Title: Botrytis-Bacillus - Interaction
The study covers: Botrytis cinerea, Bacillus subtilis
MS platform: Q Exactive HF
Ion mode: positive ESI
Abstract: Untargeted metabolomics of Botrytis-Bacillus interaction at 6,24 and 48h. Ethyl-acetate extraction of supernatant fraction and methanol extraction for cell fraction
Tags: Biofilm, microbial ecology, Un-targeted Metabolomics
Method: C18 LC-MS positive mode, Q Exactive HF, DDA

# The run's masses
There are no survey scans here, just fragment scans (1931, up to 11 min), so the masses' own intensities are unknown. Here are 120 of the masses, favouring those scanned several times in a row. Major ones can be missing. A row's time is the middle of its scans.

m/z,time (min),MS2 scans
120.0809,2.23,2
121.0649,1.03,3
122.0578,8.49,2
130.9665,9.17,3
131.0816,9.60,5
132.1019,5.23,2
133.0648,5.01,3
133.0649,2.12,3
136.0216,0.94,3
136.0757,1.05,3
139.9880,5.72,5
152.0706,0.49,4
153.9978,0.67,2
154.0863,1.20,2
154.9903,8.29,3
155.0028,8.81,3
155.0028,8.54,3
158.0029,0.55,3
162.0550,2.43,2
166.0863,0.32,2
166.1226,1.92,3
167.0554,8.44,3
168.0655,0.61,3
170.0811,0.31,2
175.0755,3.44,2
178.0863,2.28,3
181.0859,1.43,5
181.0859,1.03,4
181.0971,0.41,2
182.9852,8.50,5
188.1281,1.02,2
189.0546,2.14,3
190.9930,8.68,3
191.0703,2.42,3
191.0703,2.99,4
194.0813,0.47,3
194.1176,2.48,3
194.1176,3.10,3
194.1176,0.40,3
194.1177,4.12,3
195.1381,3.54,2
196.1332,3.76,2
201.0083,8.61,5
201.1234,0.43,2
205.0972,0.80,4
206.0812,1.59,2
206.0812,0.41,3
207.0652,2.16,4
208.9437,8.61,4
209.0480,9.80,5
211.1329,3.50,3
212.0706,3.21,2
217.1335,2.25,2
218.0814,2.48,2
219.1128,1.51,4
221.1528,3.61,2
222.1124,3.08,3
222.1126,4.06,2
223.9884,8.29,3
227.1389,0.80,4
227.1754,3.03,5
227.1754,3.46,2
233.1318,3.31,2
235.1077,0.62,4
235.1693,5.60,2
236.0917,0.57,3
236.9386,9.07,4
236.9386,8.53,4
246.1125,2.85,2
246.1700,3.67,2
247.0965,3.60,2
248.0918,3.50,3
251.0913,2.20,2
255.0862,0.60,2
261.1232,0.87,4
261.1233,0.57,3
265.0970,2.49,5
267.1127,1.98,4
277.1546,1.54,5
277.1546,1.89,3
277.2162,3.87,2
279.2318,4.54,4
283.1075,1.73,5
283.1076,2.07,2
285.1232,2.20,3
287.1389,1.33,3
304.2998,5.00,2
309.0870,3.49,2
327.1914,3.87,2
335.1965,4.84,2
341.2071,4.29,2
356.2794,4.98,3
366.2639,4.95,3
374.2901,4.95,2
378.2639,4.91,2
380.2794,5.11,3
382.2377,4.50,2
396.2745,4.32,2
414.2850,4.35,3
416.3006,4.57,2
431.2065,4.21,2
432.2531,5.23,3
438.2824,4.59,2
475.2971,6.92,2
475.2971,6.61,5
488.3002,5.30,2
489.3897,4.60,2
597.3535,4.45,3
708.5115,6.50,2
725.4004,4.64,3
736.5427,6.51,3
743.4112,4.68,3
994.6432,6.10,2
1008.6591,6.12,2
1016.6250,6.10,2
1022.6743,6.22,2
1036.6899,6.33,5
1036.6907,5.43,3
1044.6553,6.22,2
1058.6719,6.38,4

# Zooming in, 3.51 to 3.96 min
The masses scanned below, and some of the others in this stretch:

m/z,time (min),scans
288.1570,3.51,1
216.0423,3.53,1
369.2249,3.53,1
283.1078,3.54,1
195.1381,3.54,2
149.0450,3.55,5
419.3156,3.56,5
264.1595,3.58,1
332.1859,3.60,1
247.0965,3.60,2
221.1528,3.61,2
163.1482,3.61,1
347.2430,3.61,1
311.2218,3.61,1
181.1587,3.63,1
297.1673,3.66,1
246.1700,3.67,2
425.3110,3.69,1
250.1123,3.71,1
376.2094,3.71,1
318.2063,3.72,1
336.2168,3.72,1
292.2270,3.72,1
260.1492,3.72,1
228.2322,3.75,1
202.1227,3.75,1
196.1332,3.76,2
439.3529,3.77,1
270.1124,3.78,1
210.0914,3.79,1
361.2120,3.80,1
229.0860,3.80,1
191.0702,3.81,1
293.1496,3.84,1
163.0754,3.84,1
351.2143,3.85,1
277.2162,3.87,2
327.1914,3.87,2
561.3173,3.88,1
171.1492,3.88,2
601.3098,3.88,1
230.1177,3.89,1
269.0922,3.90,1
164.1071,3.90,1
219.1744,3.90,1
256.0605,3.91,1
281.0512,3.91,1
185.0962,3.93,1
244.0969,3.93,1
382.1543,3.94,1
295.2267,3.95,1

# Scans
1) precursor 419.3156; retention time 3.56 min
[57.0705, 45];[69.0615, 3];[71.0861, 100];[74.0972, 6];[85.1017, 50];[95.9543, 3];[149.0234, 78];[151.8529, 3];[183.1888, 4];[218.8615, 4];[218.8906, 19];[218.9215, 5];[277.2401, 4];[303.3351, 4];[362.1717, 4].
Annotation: C26H43O4+; most likely C26H42O4 as [M+H]+. No structure assigned.
Assigned peaks: 149.0234 C8H5O3+; 85.1017 C6H13+; 71.0861 C5H11+; 57.0705 C4H9+

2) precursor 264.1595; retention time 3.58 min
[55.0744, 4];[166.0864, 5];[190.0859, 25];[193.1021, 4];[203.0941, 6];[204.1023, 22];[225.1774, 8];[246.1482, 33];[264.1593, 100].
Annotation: C15H22NO3+; most likely C15H21NO3 as [M+H]+. No structure assigned.
Ranked candidates for C15H21NO3 [M+H]+: 7% CC1(C)CC2C(O)c3cncc(O)c3C(C)(O)C2C1; 7% Rhodocorane D, CC1=C(N)C(=O)C2(C(=O)C1=O)C(C)CCC2C(C)C; 86% something else
Assigned peaks: 264.1593 precursor; 204.1023 C12H14NO2+ (C3H8O lost); 203.0941 C12H13NO2+•; 193.1021 C15H13+; 190.0859 C11H12NO2+ (C4H10O lost); 166.0864 C9H12NO2+ (C6H10O lost)

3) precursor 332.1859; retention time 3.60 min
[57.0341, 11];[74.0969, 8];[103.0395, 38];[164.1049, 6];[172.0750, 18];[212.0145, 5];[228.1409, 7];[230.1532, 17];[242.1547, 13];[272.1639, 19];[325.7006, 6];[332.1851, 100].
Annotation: Best ion formula, uncertain: C19H26NO4+.
Assigned peaks: 332.1851 precursor; 242.1547 C16H20NO+ (C3H6O3 lost); 103.0395 C4H7O3+; 74.0969 C4H12N+; 57.0341 C3H5O+

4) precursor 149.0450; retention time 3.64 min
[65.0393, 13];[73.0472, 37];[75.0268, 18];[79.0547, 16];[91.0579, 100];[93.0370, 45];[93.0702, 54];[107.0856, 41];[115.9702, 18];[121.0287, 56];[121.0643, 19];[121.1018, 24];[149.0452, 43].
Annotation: By mass alone: 79.0547 C6H7+.

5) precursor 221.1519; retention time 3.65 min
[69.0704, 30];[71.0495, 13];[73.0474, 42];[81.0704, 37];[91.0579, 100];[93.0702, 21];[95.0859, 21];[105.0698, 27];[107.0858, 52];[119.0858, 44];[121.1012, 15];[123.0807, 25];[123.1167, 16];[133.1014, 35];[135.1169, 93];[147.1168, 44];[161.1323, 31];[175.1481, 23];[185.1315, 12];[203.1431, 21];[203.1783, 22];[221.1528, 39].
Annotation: Best ion formula, uncertain: C12H22NaO2+. This spectrum alone may not be enough to confirm it.
Assigned peaks: 221.1528 precursor; 161.1323 C12H17+; 147.1168 C11H15+; 135.1169 C10H15+; 133.1014 C10H13+; 123.1167 C9H15+ (C3H7NaO2 lost); 123.0807 C8H11O+; 121.1012 C9H13+; 119.0858 C9H11+; 107.0858 C8H11+; 105.0698 C8H9+; 95.0859 C7H11+; 93.0702 C7H9+; 81.0704 C6H9+; 71.0495 C4H7O+; 69.0704 C5H9+

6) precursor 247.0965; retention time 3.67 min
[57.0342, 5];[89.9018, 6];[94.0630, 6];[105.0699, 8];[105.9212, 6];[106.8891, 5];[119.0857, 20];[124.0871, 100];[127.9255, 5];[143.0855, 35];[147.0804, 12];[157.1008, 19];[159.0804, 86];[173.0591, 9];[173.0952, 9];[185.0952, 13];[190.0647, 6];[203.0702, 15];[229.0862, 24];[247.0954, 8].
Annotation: Composition C14H15O4+; not identified further.
Ranked candidates for C14H14O4 [M+H]+: 8% Cc1c2c(cc3c1C(=O)C(C)(O)C3)C(=O)OCC2; 3% 7-hydroxy-4,8-dimethyl-6-propanoylchromen-2-one, CCC(=O)c1cc2c(C)cc(=O)oc2c(C)c1O; 89% something else
Assigned peaks: 247.0954 precursor; 229.0862 C14H13O3+ (H2O lost); 203.0702 C12H11O3+ (C2H4O lost); 159.0804 C11H11O+ (C3H4O3 lost); 157.1008 C12H13+ (C2H2O4 lost); 147.0804 C10H11O+; 143.0855 C11H11+; 119.0857 C9H11+; 105.0699 C8H9+; 57.0342 C3H5O+

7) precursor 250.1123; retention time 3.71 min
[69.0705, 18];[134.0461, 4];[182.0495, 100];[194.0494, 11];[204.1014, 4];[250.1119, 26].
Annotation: [M+H]+ of C11H15N5S, probably N-(3-methylbut-2-enyl)-2-methylsulfanyl-7H-purin-6-amine, CSc1nc(NCC=C(C)C)c2[nH]cnc2n1.
Ranked candidates for C11H15N5S [M+H]+: 73% N-(3-methylbut-2-enyl)-2-methylsulfanyl-7H-purin-6-amine, CSc1nc(NCC=C(C)C)c2[nH]cnc2n1; 27% something else
Assigned peaks: 250.1119 precursor; 194.0494 C7H8N5S+ (piece *CNc1nc(SC)nc2nc[nH]c12); 182.0495 C6H8N5S+ (piece *Nc1nc(SC)nc2nc[nH]c12); 134.0461 C5H4N5+; 69.0705 C5H9+ (piece *CC=C(C)C)

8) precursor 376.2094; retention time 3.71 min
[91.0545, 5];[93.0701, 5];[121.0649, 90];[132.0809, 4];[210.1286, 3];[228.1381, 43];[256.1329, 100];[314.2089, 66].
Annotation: By mass alone: 121.0649 C8H9O+, 93.0701 C7H9+, 91.0545 C7H7+.

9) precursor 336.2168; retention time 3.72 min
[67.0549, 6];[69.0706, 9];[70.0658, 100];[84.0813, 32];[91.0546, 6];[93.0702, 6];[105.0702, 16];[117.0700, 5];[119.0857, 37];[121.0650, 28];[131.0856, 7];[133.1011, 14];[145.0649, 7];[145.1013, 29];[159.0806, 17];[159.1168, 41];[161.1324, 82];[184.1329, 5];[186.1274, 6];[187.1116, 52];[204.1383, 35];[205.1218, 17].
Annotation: C19H30NO4+; most likely C19H29NO4 as [M+H]+. No structure assigned.
Assigned peaks: 205.1218 C13H17O2+; 204.1383 C13H18NO+; 187.1116 C13H15O+; 186.1274 C13H16N+; 184.1329 C10H18NO2+; 161.1324 C12H17+; 159.1168 C12H15+; 159.0806 C11H11O+; 145.1013 C11H13+; 145.0649 C10H9O+; 133.1011 C10H13+; 131.0856 C10H11+; 121.0650 C8H9O+; 119.0857 C9H11+; 117.0700 C9H9+; 105.0702 C8H9+; 93.0702 C7H9+; 91.0546 C7H7+; 84.0813 C5H10N+; 70.0658 C4H8N+; 69.0706 C5H9+; 67.0549 C5H7+

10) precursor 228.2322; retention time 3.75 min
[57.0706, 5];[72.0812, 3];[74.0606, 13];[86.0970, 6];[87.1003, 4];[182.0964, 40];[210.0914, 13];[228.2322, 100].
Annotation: Best ion formula, uncertain: C14H30NO+.

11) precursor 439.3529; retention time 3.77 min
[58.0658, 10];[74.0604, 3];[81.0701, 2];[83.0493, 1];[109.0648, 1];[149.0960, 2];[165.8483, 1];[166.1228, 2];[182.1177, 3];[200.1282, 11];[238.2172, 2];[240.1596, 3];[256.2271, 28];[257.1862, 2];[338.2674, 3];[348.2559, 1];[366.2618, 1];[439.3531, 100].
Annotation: Tentatively CC1(C)CC2(CC(C)(C)N1)OC1(CCCCCCCCCCC1)N(CC(O)CO)C2=O (C25H46N2O4, [M+H]+). Class: Azaspirodecane derivatives.
Ranked candidates for C25H46N2O4 [M+H]+: 62% CC1(C)CC2(CC(C)(C)N1)OC1(CCCCCCCCCCC1)N(CC(O)CO)C2=O; 38% something else
Assigned peaks: 439.3531 precursor; 257.1862 C13H25N2O3+; 256.2271 C15H30NO2+; 240.1596 C13H22NO3+; 238.2172 C15H28NO+; 200.1282 C10H18NO3+; 182.1177 C10H16NO2+; 166.1228 C10H16NO+; 149.0960 C10H13O+; 83.0493 C5H7O+; 81.0701 C6H9+; 74.0604 C3H8NO+; 58.0658 C3H8N+

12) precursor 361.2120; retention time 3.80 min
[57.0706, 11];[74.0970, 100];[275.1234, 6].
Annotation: Best ion formula, uncertain: C20H29N2O4+.
Assigned peaks: 74.0970 C4H12N+; 57.0706 C4H9+

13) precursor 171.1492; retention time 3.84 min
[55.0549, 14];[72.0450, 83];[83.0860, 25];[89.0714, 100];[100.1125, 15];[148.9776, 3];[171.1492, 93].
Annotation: C9H19N2O+; most likely C9H18N2O as [M+H]+. No structure assigned.
Ranked candidates for C9H18N2O [M+H]+: 28% 3-Cyclohexyl-1,1-dimethylurea, CN(C)C(=O)NC1CCCCC1; 72% something else
Assigned peaks: 171.1492 precursor; 100.1125 C6H14N+ (C3H5NO lost); 89.0714 C3H9N2O+ (C6H10 lost); 83.0860 C6H11+ (C3H8N2O lost); 72.0450 C3H6NO+ (C6H13N lost); 55.0549 C4H7+

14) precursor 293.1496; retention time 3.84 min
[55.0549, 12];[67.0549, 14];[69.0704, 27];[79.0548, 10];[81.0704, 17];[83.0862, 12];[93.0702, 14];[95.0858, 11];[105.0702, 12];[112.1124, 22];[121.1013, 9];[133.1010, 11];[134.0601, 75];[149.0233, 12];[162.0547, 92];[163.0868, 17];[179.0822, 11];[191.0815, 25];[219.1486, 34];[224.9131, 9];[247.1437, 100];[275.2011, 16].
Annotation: C15H21N2O4+; most likely C15H20N2O4 as [M+H]+. No structure assigned.
Assigned peaks: 247.1437 C14H19N2O2+ (CH2O2 lost); 191.0815 C10H11N2O2+; 179.0822 C9H11N2O2+; 163.0868 C9H11N2O+; 162.0547 C9H8NO2+; 149.0233 C8H5O3+; 134.0601 C8H8NO+; 133.1010 C10H13+; 121.1013 C9H13+; 112.1124 C7H14N+; 105.0702 C8H9+; 95.0858 C7H11+; 93.0702 C7H9+; 83.0862 C6H11+; 81.0704 C6H9+; 79.0548 C6H7+; 69.0704 C5H9+; 67.0549 C5H7+; 55.0549 C4H7+

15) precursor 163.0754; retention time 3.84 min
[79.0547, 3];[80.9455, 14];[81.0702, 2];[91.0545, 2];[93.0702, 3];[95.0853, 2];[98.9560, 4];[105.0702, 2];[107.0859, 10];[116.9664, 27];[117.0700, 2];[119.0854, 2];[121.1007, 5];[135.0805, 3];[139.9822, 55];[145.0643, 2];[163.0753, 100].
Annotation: Composition C10H11O2+; not identified further. This ion alone may not settle the call.

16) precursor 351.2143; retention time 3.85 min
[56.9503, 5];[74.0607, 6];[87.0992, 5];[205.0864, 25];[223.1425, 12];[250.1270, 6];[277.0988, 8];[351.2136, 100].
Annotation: Composition C18H32NaO5+; not identified further. This ion alone may not settle the call.

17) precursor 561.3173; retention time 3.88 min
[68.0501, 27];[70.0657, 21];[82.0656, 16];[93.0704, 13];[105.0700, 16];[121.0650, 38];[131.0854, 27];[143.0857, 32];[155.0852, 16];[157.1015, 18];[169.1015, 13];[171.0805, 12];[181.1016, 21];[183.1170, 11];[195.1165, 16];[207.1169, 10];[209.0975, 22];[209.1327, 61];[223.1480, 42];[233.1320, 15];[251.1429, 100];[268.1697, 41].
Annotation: By mass alone: 171.0805 C12H11O+, 169.1015 C13H13+, 157.1015 C12H13+, 143.0857 C11H11+, 131.0854 C10H11+, 121.0650 C8H9O+, 105.0700 C8H9+, 93.0704 C7H9+, 82.0656 C5H8N+, 70.0657 C4H8N+. Possible markers: 70.0657 (proline immonium).

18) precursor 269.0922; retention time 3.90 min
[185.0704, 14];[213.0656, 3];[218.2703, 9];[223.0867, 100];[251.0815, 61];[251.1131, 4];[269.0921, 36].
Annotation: Tentatively 4-oxo-4-(9H-pyrido[3,4-b]indol-1-yl)butanoic acid, O=C(O)CCC(=O)c1nccc2c1[nH]c1ccccc12 (C15H12N2O3, [M+H]+).
Ranked candidates for C15H12N2O3 [M+H]+: 54% 4-oxo-4-(9H-pyrido[3,4-b]indol-1-yl)butanoic acid, O=C(O)CCC(=O)c1nccc2c1[nH]c1ccccc12; 46% something else
Assigned peaks: 269.0921 precursor; 251.0815 C15H11N2O2+ (H2O lost); 223.0867 C14H11N2O+ (CH2O2 lost); 185.0704 C11H9N2O+ (C4H4O2 lost)

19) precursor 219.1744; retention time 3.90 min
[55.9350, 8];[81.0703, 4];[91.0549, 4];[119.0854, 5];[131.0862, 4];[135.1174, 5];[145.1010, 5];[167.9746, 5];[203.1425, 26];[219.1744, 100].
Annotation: Composition C15H23O+; not identified further.

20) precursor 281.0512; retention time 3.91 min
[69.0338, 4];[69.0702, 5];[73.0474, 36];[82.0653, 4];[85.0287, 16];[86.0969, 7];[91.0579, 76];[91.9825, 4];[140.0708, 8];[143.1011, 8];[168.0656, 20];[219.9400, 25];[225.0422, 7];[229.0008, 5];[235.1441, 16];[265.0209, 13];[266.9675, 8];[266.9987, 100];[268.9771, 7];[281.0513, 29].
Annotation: Likely siloxane background ion.

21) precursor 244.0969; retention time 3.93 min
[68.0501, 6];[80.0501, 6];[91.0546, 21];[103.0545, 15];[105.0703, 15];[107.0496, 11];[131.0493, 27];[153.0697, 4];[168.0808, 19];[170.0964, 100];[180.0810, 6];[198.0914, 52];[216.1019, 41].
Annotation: [M+H]+ of C14H13NO3, probably 2-(2-formylpyrrol-1-yl)-3-phenylpropanoic acid, O=Cc1cccn1C(Cc1ccccc1)C(=O)O.
Ranked candidates for C14H13NO3 [M+H]+: 71% 2-(2-formylpyrrol-1-yl)-3-phenylpropanoic acid, O=Cc1cccn1C(Cc1ccccc1)C(=O)O; 4% O=C(O)C1=CCC2C(Cc3ccccc3)C(=O)N12; 25% something else
Assigned peaks: 216.1019 C13H14NO2+ (CO lost); 198.0914 C13H12NO+ (CH2O2 lost); 180.0810 C13H10N+ (CH2O2 + H2O lost); 170.0964 C12H12N+ (C2H2O3 lost); 168.0808 C12H10N+ (C2H4O3 lost); 131.0493 C9H7O+; 107.0496 C7H7O+; 105.0703 C8H9+; 103.0545 C8H7+; 91.0546 C7H7+ benzyl/tropylium; 80.0501 C5H6N+; 68.0501 C4H6N+

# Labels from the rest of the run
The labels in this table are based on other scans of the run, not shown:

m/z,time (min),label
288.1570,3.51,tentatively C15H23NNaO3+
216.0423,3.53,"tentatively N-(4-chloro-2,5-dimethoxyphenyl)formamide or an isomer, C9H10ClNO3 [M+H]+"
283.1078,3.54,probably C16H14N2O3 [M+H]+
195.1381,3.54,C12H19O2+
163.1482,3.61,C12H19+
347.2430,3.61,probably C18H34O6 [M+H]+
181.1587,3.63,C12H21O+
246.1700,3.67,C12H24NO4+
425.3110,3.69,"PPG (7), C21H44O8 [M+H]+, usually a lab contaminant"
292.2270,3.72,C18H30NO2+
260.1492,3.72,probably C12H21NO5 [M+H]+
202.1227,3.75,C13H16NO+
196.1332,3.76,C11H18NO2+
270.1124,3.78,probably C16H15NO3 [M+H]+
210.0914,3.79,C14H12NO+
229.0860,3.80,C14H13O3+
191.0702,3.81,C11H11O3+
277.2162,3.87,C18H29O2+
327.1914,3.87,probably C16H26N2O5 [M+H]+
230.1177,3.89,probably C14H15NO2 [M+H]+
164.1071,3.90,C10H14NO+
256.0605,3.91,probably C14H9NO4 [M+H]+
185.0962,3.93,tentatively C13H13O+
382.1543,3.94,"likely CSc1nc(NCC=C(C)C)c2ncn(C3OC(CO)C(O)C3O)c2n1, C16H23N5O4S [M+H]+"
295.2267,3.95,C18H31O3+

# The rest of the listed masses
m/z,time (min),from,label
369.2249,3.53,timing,probably [M+Na]+ of the molecule that gives 347.2430 (C18H34O6)
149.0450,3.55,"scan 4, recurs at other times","not assigned (perhaps background, or a peak's tail)"
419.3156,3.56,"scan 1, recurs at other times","probably C26H42O4 [M+H]+ (perhaps background, or a peak's tail)"
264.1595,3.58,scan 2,probably C15H21NO3 [M+H]+
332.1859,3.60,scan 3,tentatively C19H26NO4+
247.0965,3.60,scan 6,C14H15O4+
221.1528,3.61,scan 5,tentatively C12H22NaO2+
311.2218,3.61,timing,probably [M+H-2H2O]+ of the molecule that gives 347.2430 (C18H34O6)
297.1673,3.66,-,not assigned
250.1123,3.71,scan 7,"likely N-(3-methylbut-2-enyl)-2-methylsulfanyl-7H-purin-6-amine, C11H15N5S [M+H]+"
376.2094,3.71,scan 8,not assigned
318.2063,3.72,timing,probably [M+H-H2O]+ of the molecule that gives 336.2168 (C19H29NO4)
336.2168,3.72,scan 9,probably C19H29NO4 [M+H]+
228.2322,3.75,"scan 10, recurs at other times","tentatively C14H30NO+ (perhaps background, or a peak's tail)"
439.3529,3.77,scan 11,"tentatively CC1(C)CC2(CC(C)(C)N1)OC1(CCCCCCCCCCC1)N(CC(O)CO)C2=O, C25H46N2O4 [M+H]+, usually a lab contaminant"
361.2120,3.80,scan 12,tentatively C20H29N2O4+
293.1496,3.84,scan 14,probably C15H20N2O4 [M+H]+
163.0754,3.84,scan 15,probably C10H11O2+
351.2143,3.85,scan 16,probably C18H32NaO5+
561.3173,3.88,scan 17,not assigned
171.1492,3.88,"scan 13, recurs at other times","probably C9H18N2O [M+H]+ (perhaps background, or a peak's tail)"
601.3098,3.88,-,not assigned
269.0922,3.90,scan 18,"tentatively 4-oxo-4-(9H-pyrido[3,4-b]indol-1-yl)butanoic acid, C15H12N2O3 [M+H]+"
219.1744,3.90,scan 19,probably C15H23O+
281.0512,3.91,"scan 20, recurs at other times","probably a siloxane background ion (perhaps background, or a peak's tail)"
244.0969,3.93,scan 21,"likely 2-(2-formylpyrrol-1-yl)-3-phenylpropanoic acid, C14H13NO3 [M+H]+"

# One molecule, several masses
- At 3.61 min, 3 masses probably come from one molecule, C18H34O6: 347.2430 [M+H]+, 369.2249 [M+Na]+ and 311.2218 [M+H-2H2O]+.
- At 3.72 min, 2 masses probably come from one molecule, C19H29NO4: 336.2168 [M+H]+ and 318.2063 [M+H-H2O]+.